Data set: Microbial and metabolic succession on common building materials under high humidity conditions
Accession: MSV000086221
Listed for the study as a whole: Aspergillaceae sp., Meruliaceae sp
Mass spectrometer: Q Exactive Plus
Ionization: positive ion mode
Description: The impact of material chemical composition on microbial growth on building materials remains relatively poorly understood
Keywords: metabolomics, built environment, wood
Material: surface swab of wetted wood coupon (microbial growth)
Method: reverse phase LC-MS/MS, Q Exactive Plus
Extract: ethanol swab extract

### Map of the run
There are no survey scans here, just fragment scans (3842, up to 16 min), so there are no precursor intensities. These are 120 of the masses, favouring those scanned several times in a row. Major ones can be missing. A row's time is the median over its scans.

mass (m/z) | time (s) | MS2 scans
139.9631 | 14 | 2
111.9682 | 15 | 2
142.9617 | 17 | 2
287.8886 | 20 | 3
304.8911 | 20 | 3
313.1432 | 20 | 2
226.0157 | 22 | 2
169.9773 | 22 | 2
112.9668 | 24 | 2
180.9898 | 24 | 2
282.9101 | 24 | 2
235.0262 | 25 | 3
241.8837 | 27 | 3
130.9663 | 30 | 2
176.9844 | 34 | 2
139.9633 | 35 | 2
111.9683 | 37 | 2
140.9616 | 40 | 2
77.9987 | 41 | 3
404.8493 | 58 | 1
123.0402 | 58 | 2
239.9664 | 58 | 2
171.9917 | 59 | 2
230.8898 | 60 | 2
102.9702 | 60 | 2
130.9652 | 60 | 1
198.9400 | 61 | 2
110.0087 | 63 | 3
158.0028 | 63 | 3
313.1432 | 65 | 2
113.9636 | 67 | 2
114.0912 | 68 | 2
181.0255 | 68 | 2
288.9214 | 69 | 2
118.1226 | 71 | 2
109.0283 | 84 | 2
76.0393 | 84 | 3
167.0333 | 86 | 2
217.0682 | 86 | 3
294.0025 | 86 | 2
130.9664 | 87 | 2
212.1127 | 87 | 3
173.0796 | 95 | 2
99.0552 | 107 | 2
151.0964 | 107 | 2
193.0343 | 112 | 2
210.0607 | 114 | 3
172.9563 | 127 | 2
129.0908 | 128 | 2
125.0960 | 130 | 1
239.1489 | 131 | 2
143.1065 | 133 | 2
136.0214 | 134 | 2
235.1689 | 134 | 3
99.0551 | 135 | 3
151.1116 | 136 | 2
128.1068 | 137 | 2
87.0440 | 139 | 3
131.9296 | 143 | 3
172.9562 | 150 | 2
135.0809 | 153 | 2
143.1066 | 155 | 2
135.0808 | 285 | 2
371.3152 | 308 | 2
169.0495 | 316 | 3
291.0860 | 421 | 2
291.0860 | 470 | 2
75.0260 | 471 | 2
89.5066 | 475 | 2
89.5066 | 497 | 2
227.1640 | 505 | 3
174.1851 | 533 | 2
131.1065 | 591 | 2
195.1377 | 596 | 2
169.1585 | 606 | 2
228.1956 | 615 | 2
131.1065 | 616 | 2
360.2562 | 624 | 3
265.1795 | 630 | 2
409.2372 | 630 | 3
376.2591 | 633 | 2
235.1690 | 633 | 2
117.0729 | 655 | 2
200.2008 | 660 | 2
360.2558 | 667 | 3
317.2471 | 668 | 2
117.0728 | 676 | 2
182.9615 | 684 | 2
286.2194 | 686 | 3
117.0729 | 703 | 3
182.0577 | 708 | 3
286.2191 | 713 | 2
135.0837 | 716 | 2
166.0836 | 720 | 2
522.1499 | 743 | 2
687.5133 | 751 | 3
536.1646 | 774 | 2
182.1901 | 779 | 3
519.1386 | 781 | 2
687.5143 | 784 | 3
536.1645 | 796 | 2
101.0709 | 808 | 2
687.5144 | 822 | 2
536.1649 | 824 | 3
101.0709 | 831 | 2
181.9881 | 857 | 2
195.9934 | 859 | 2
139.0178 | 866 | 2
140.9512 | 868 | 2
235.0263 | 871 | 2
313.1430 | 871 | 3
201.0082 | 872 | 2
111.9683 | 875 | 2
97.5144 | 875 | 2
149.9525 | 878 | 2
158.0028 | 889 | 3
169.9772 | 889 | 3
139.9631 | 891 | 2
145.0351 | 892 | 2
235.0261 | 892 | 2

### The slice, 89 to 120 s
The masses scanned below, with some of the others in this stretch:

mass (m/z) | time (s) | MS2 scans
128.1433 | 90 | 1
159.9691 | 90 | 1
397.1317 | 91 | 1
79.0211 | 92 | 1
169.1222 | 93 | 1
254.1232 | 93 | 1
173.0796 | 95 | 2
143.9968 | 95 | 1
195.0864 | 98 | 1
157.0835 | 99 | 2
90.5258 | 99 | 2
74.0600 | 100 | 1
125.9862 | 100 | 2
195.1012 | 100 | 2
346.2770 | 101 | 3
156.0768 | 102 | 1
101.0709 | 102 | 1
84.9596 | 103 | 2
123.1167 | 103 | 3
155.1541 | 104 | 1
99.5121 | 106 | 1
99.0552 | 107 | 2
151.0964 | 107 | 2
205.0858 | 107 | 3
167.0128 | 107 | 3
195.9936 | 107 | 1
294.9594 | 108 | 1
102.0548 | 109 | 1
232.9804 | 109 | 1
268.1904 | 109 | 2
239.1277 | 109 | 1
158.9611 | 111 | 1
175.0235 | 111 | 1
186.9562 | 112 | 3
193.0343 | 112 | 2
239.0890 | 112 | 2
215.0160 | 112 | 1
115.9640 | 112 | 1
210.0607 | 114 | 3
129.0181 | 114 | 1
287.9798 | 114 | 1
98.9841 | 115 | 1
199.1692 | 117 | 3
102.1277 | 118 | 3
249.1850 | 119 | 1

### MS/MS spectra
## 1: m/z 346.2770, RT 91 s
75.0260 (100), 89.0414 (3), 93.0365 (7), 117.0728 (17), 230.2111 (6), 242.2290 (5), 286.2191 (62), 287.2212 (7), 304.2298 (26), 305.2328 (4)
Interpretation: Losses from the precursor: C3H6 to 304.2298. Tentative formulas, best first: C19H40NO2S+ 0.90. The first would be C19H39NO2S as [M+H]+. Under C19H40NO2S+: peaks explained: 304.2298 C16H34NO2S+, 286.2191 C16H32NOS+, 230.2111 C13H28NO2+, 117.0728 C6H13S+, 93.0365 C3H9OS+, 75.0260 C3H7S+. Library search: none.

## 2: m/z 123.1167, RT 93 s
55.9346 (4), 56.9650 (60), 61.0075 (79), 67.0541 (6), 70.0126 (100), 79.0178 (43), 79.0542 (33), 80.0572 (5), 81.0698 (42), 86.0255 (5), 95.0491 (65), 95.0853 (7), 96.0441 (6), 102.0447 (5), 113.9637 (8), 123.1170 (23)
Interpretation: Ion formula C9H15+; adduct and structure open. May be an in-source fragment.

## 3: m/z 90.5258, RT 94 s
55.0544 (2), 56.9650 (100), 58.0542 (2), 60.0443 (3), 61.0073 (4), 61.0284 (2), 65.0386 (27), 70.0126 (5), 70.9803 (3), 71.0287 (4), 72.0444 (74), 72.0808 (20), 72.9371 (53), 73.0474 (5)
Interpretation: No confident formula. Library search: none.

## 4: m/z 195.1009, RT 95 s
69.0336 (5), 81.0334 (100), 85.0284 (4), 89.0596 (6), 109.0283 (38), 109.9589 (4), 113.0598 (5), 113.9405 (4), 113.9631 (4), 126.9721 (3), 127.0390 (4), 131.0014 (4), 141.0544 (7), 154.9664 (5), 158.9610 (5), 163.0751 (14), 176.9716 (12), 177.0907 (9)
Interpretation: Likely formula C11H14O3 ([M+H]+, ion C11H15O3+).
Peak assignments: 69.0336 = C4H5O+ (loss of C7H10O2); 81.0334 = C5H5O+ (loss of C6H10O2); 85.0284 = C4H5O2+ (loss of C7H10O); 109.0283 = C6H5O2+ (loss of C5H10O); 113.0598 = C6H9O2+ (loss of C5H6O); 141.0544 = C7H9O3+ (loss of C4H6); 163.0751 = C10H11O2+ (loss of CH4O); 177.0907 = C11H13O2+ (loss of H2O)

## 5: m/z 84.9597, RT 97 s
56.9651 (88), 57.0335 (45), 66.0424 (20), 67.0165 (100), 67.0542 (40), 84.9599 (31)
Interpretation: Losses from the precursor: CO to 56.9651. No confident formula. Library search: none.

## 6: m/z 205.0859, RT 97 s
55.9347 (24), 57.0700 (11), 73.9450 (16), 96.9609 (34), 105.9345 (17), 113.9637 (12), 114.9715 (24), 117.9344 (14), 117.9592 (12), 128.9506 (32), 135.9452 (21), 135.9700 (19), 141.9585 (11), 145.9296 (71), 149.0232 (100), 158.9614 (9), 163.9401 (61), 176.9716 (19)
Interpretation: [M+H-H2O]+ of C12H14O4; best candidate, uncertain: Monobutyl phthalate, CCCCOC(=O)c1ccccc1C(=O)O. Much of the strong signal is not assigned to this ion.

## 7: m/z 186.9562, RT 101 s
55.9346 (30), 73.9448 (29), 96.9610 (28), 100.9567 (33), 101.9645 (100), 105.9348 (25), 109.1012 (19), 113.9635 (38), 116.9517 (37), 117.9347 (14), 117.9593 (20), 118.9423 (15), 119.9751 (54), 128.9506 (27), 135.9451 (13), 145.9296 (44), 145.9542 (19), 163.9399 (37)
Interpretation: Reads as inorganic or metal-containing ion.

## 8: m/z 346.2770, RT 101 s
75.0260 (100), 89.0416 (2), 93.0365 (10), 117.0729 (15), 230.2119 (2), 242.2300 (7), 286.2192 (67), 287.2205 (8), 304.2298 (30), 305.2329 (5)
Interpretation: Losses from the precursor: C3H6 to 304.2298. Tentative formulas, best first: C19H40NO2S+ 0.34. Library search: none.

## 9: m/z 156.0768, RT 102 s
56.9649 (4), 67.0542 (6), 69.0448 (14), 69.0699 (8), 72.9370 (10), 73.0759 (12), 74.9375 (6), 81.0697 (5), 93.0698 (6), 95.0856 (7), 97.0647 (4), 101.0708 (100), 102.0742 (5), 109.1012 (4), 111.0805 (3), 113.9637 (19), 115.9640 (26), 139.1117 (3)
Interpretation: Likely formula C6H9N3O2 ([M+H]+, ion C6H10N3O2+).
Peak assignments: 67.0542 = C5H7+ (loss of CH3N3O2); 69.0448 = C3H5N2+ (loss of C3H5NO2); 69.0699 = C5H9+ (loss of CHN3O2); 73.0759 = C3H9N2+ (loss of C3HNO2); 101.0708 = C4H9N2O+ (loss of C2HNO)

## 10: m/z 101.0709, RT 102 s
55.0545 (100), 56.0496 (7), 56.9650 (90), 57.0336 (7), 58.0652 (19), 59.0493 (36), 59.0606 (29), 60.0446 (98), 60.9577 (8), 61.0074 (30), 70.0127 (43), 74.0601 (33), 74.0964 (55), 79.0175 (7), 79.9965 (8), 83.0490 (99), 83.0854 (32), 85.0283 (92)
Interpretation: Ion formula C4H9N2O+; adduct and structure open.

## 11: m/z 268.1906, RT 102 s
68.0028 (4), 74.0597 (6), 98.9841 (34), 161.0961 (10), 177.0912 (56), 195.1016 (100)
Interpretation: Ion formula C15H26NO3+; adduct and structure open. Much of the strong signal is not assigned to this ion.

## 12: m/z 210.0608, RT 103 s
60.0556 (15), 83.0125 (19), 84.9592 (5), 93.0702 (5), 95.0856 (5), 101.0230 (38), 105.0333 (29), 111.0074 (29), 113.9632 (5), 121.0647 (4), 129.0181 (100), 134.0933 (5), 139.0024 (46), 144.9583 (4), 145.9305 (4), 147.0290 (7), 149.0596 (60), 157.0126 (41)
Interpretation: Likely Citric acid, O=C(O)CC(O)(CC(=O)O)C(=O)O (C6H8O7, [M+NH4]+). Likely class: Carboxylic acids and derivatives.
Possible structures for C6H8O7 [M+NH4]+ (probability): 0.81 Citric acid, O=C(O)CC(O)(CC(=O)O)C(=O)O; 0.19 other
Peak assignments: 83.0125 = C4H3O2+; 101.0230 = C4H5O3+ (loss of C2H7NO4); 111.0074 = C5H3O3+; 129.0181 = C5H5O4+; 147.0290 = C5H7O5+ (loss of CH5NO2); 157.0126 = C6H5O5+ (loss of 2 H2O + NH3)

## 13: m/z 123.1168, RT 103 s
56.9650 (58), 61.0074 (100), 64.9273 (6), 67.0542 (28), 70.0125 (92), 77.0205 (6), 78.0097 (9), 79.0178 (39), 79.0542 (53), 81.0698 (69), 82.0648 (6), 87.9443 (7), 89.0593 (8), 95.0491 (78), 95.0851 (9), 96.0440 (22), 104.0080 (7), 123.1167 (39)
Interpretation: Tentative composition C9H15+. This spectrum alone may not be enough to confirm it.

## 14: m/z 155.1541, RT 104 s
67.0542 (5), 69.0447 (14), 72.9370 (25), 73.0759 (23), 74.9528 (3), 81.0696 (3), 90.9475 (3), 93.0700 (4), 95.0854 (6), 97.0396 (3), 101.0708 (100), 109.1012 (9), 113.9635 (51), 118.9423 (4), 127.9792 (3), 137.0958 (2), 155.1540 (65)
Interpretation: Fragments with one fitting formula: 109.1012 C8H13+, 95.0854 C7H11+, 73.0759 C3H9N2+, 69.0447 C3H5N2+, 67.0542 C5H7+. No confident formula. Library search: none.

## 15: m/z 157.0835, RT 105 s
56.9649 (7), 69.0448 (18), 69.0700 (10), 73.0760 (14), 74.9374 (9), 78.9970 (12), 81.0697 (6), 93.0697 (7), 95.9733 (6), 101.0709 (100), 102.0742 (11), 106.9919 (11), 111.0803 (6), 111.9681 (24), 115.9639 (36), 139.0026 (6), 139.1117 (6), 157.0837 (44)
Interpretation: Tentative composition C6H14NaO3+. A better scan would help confirm this. Much of the strong signal is not assigned to this ion.

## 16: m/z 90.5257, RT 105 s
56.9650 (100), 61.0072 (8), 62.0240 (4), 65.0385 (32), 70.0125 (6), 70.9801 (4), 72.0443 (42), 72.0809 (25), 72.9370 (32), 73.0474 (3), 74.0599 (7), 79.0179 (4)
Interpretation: No confident formula. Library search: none.

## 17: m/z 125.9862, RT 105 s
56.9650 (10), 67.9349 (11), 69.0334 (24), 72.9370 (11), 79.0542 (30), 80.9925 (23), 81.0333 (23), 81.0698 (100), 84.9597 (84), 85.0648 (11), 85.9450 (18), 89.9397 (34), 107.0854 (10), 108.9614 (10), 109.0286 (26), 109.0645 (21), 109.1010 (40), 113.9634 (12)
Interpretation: No confident formula. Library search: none.

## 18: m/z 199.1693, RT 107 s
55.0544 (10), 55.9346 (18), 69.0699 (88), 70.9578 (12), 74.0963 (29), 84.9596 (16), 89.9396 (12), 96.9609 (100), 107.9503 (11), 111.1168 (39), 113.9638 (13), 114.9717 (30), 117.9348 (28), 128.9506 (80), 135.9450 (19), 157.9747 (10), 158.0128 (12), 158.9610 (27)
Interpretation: Likely formula C12H22O2 ([M+H]+, ion C12H23O2+). Much of the strong signal is not assigned to this ion.

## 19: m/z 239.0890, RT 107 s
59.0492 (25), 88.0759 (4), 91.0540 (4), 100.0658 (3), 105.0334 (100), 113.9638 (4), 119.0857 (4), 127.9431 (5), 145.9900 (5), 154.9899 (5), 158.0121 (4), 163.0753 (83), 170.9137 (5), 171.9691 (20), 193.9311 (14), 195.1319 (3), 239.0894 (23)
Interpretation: [M+Na]+ of C10H16O5; best candidate, uncertain: Lactone G (AA-DEG), O=C1CCCCC(=O)OCCOCCO1. This ion alone may not settle the call.
Peak assignments: 59.0492 = C3H7O+ (loss of C7H9NaO4); 91.0540 = C7H7+; 105.0334 = C7H5O+; 163.0753 = C10H11O2+; 239.0894 = C10H16NaO5+ (precursor)

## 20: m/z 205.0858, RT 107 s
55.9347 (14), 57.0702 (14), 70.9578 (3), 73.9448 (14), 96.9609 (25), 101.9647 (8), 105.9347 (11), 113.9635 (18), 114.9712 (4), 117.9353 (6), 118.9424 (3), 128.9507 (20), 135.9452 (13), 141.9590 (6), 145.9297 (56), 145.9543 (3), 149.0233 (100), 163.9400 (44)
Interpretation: [M+H-H2O]+ of C12H14O4; best candidate, uncertain: Monobutyl phthalate, CCCCOC(=O)c1ccccc1C(=O)O. Much of the strong signal is not assigned to this ion.

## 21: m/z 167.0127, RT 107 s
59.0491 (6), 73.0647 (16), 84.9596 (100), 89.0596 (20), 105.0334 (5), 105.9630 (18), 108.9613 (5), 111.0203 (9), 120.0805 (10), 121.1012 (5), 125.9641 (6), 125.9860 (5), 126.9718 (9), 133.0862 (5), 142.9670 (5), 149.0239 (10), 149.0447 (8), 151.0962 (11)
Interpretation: No confident formula. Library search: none.

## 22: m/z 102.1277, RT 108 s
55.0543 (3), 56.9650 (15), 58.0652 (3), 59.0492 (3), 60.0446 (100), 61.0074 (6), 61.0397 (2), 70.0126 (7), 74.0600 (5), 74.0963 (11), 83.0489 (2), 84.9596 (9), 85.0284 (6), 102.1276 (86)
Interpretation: Ion formula C6H16N+; adduct and structure open. A better scan would help confirm this.

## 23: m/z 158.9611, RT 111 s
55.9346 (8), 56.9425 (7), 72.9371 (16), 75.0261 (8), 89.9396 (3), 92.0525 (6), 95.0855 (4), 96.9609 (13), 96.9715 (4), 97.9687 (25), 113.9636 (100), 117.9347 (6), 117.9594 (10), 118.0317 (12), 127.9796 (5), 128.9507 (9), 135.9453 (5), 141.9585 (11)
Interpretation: Reads as inorganic or metal-containing ion.

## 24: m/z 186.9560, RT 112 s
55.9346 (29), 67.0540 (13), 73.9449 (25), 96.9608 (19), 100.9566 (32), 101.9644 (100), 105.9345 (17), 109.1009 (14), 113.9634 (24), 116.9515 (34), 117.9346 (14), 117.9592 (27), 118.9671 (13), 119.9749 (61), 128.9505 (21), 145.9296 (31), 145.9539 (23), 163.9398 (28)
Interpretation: Reads as inorganic or metal-containing ion.

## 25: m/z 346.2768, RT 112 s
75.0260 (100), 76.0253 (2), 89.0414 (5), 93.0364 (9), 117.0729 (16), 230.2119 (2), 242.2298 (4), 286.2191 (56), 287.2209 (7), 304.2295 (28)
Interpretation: Losses from the precursor: C3H6 to 304.2295. Tentative formulas, best first: C19H40NO2S+ 0.21. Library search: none.

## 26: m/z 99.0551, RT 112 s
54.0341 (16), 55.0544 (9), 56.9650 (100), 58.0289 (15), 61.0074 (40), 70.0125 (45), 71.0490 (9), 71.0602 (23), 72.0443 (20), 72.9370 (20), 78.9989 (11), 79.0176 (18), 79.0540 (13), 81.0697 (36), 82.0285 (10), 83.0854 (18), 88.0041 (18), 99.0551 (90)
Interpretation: Likely formula C4H6N2O ([M+H]+, ion C4H7N2O+).

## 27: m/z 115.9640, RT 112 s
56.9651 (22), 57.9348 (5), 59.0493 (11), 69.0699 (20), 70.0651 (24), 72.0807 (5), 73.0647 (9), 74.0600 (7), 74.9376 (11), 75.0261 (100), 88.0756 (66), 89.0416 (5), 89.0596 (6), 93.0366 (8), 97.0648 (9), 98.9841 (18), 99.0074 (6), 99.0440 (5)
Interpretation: No confident formula. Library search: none.

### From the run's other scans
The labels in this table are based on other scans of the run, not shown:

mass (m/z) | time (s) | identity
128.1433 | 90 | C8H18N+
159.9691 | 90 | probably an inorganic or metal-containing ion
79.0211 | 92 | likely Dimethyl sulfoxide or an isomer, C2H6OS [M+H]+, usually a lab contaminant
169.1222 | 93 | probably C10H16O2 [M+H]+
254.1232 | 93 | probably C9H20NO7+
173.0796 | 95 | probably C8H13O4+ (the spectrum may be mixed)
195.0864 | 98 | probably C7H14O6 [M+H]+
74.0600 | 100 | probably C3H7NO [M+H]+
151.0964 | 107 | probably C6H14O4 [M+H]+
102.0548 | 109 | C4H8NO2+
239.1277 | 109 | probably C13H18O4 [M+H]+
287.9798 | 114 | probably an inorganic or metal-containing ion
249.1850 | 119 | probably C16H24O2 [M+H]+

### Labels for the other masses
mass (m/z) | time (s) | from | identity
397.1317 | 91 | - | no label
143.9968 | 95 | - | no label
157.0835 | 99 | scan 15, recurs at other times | tentatively C6H14NaO3+ (the spectrum may be mixed) (perhaps background, or a peak's tail)
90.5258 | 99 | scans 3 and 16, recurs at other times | no label (perhaps background, or a peak's tail)
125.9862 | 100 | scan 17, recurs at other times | no label (perhaps background, or a peak's tail)
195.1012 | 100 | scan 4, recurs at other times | probably C11H14O3 [M+H]+ (perhaps background, or a peak's tail)
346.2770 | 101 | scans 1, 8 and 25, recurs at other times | no label (perhaps background, or a peak's tail)
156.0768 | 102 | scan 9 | probably C6H9N3O2 [M+H]+
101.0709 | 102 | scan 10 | probably C4H9N2O+
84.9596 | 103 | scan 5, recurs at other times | no label (perhaps background, or a peak's tail)
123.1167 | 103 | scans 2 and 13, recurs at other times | probably C9H15+ (perhaps background, or a peak's tail)
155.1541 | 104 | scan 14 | no label
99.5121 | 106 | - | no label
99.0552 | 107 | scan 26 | probably C4H6N2O [M+H]+
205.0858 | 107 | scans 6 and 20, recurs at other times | tentatively Monobutyl phthalate, C12H14O4 [M+H-H2O]+ (the spectrum may be mixed), usually a lab contaminant (perhaps background, or a peak's tail)
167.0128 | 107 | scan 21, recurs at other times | no label (perhaps background, or a peak's tail)
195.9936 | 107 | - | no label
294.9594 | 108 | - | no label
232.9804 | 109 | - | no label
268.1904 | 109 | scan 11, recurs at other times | probably C15H26NO3+ (the spectrum may be mixed) (perhaps background, or a peak's tail)
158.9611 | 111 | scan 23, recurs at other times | probably an inorganic or metal-containing ion (perhaps background, or a peak's tail)
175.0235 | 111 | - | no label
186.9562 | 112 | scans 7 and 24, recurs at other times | probably an inorganic or metal-containing ion (perhaps background, or a peak's tail)
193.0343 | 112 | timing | probably [M+H]+ of the molecule that gives 210.0607 (likely Citric acid)
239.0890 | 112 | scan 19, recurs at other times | tentatively Lactone G (AA-DEG), C10H16O5 [M+Na]+, usually a lab contaminant (perhaps background, or a peak's tail)
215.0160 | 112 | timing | probably [M+Na]+ of the molecule that gives 210.0607 (likely Citric acid)
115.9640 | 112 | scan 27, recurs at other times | no label (perhaps background, or a peak's tail)
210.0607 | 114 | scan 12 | likely Citric acid, C6H8O7 [M+NH4]+
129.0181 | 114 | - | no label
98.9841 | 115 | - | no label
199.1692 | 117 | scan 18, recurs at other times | probably C12H22O2 [M+H]+ (the spectrum may be mixed) (perhaps background, or a peak's tail)
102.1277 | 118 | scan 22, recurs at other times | probably C6H16N+ (perhaps background, or a peak's tail)

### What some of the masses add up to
- At 114 s, 3 masses probably come from one molecule, likely Citric acid (C6H8O7): 210.0607 [M+NH4]+, 193.0343 [M+H]+ and 215.0160 [M+Na]+.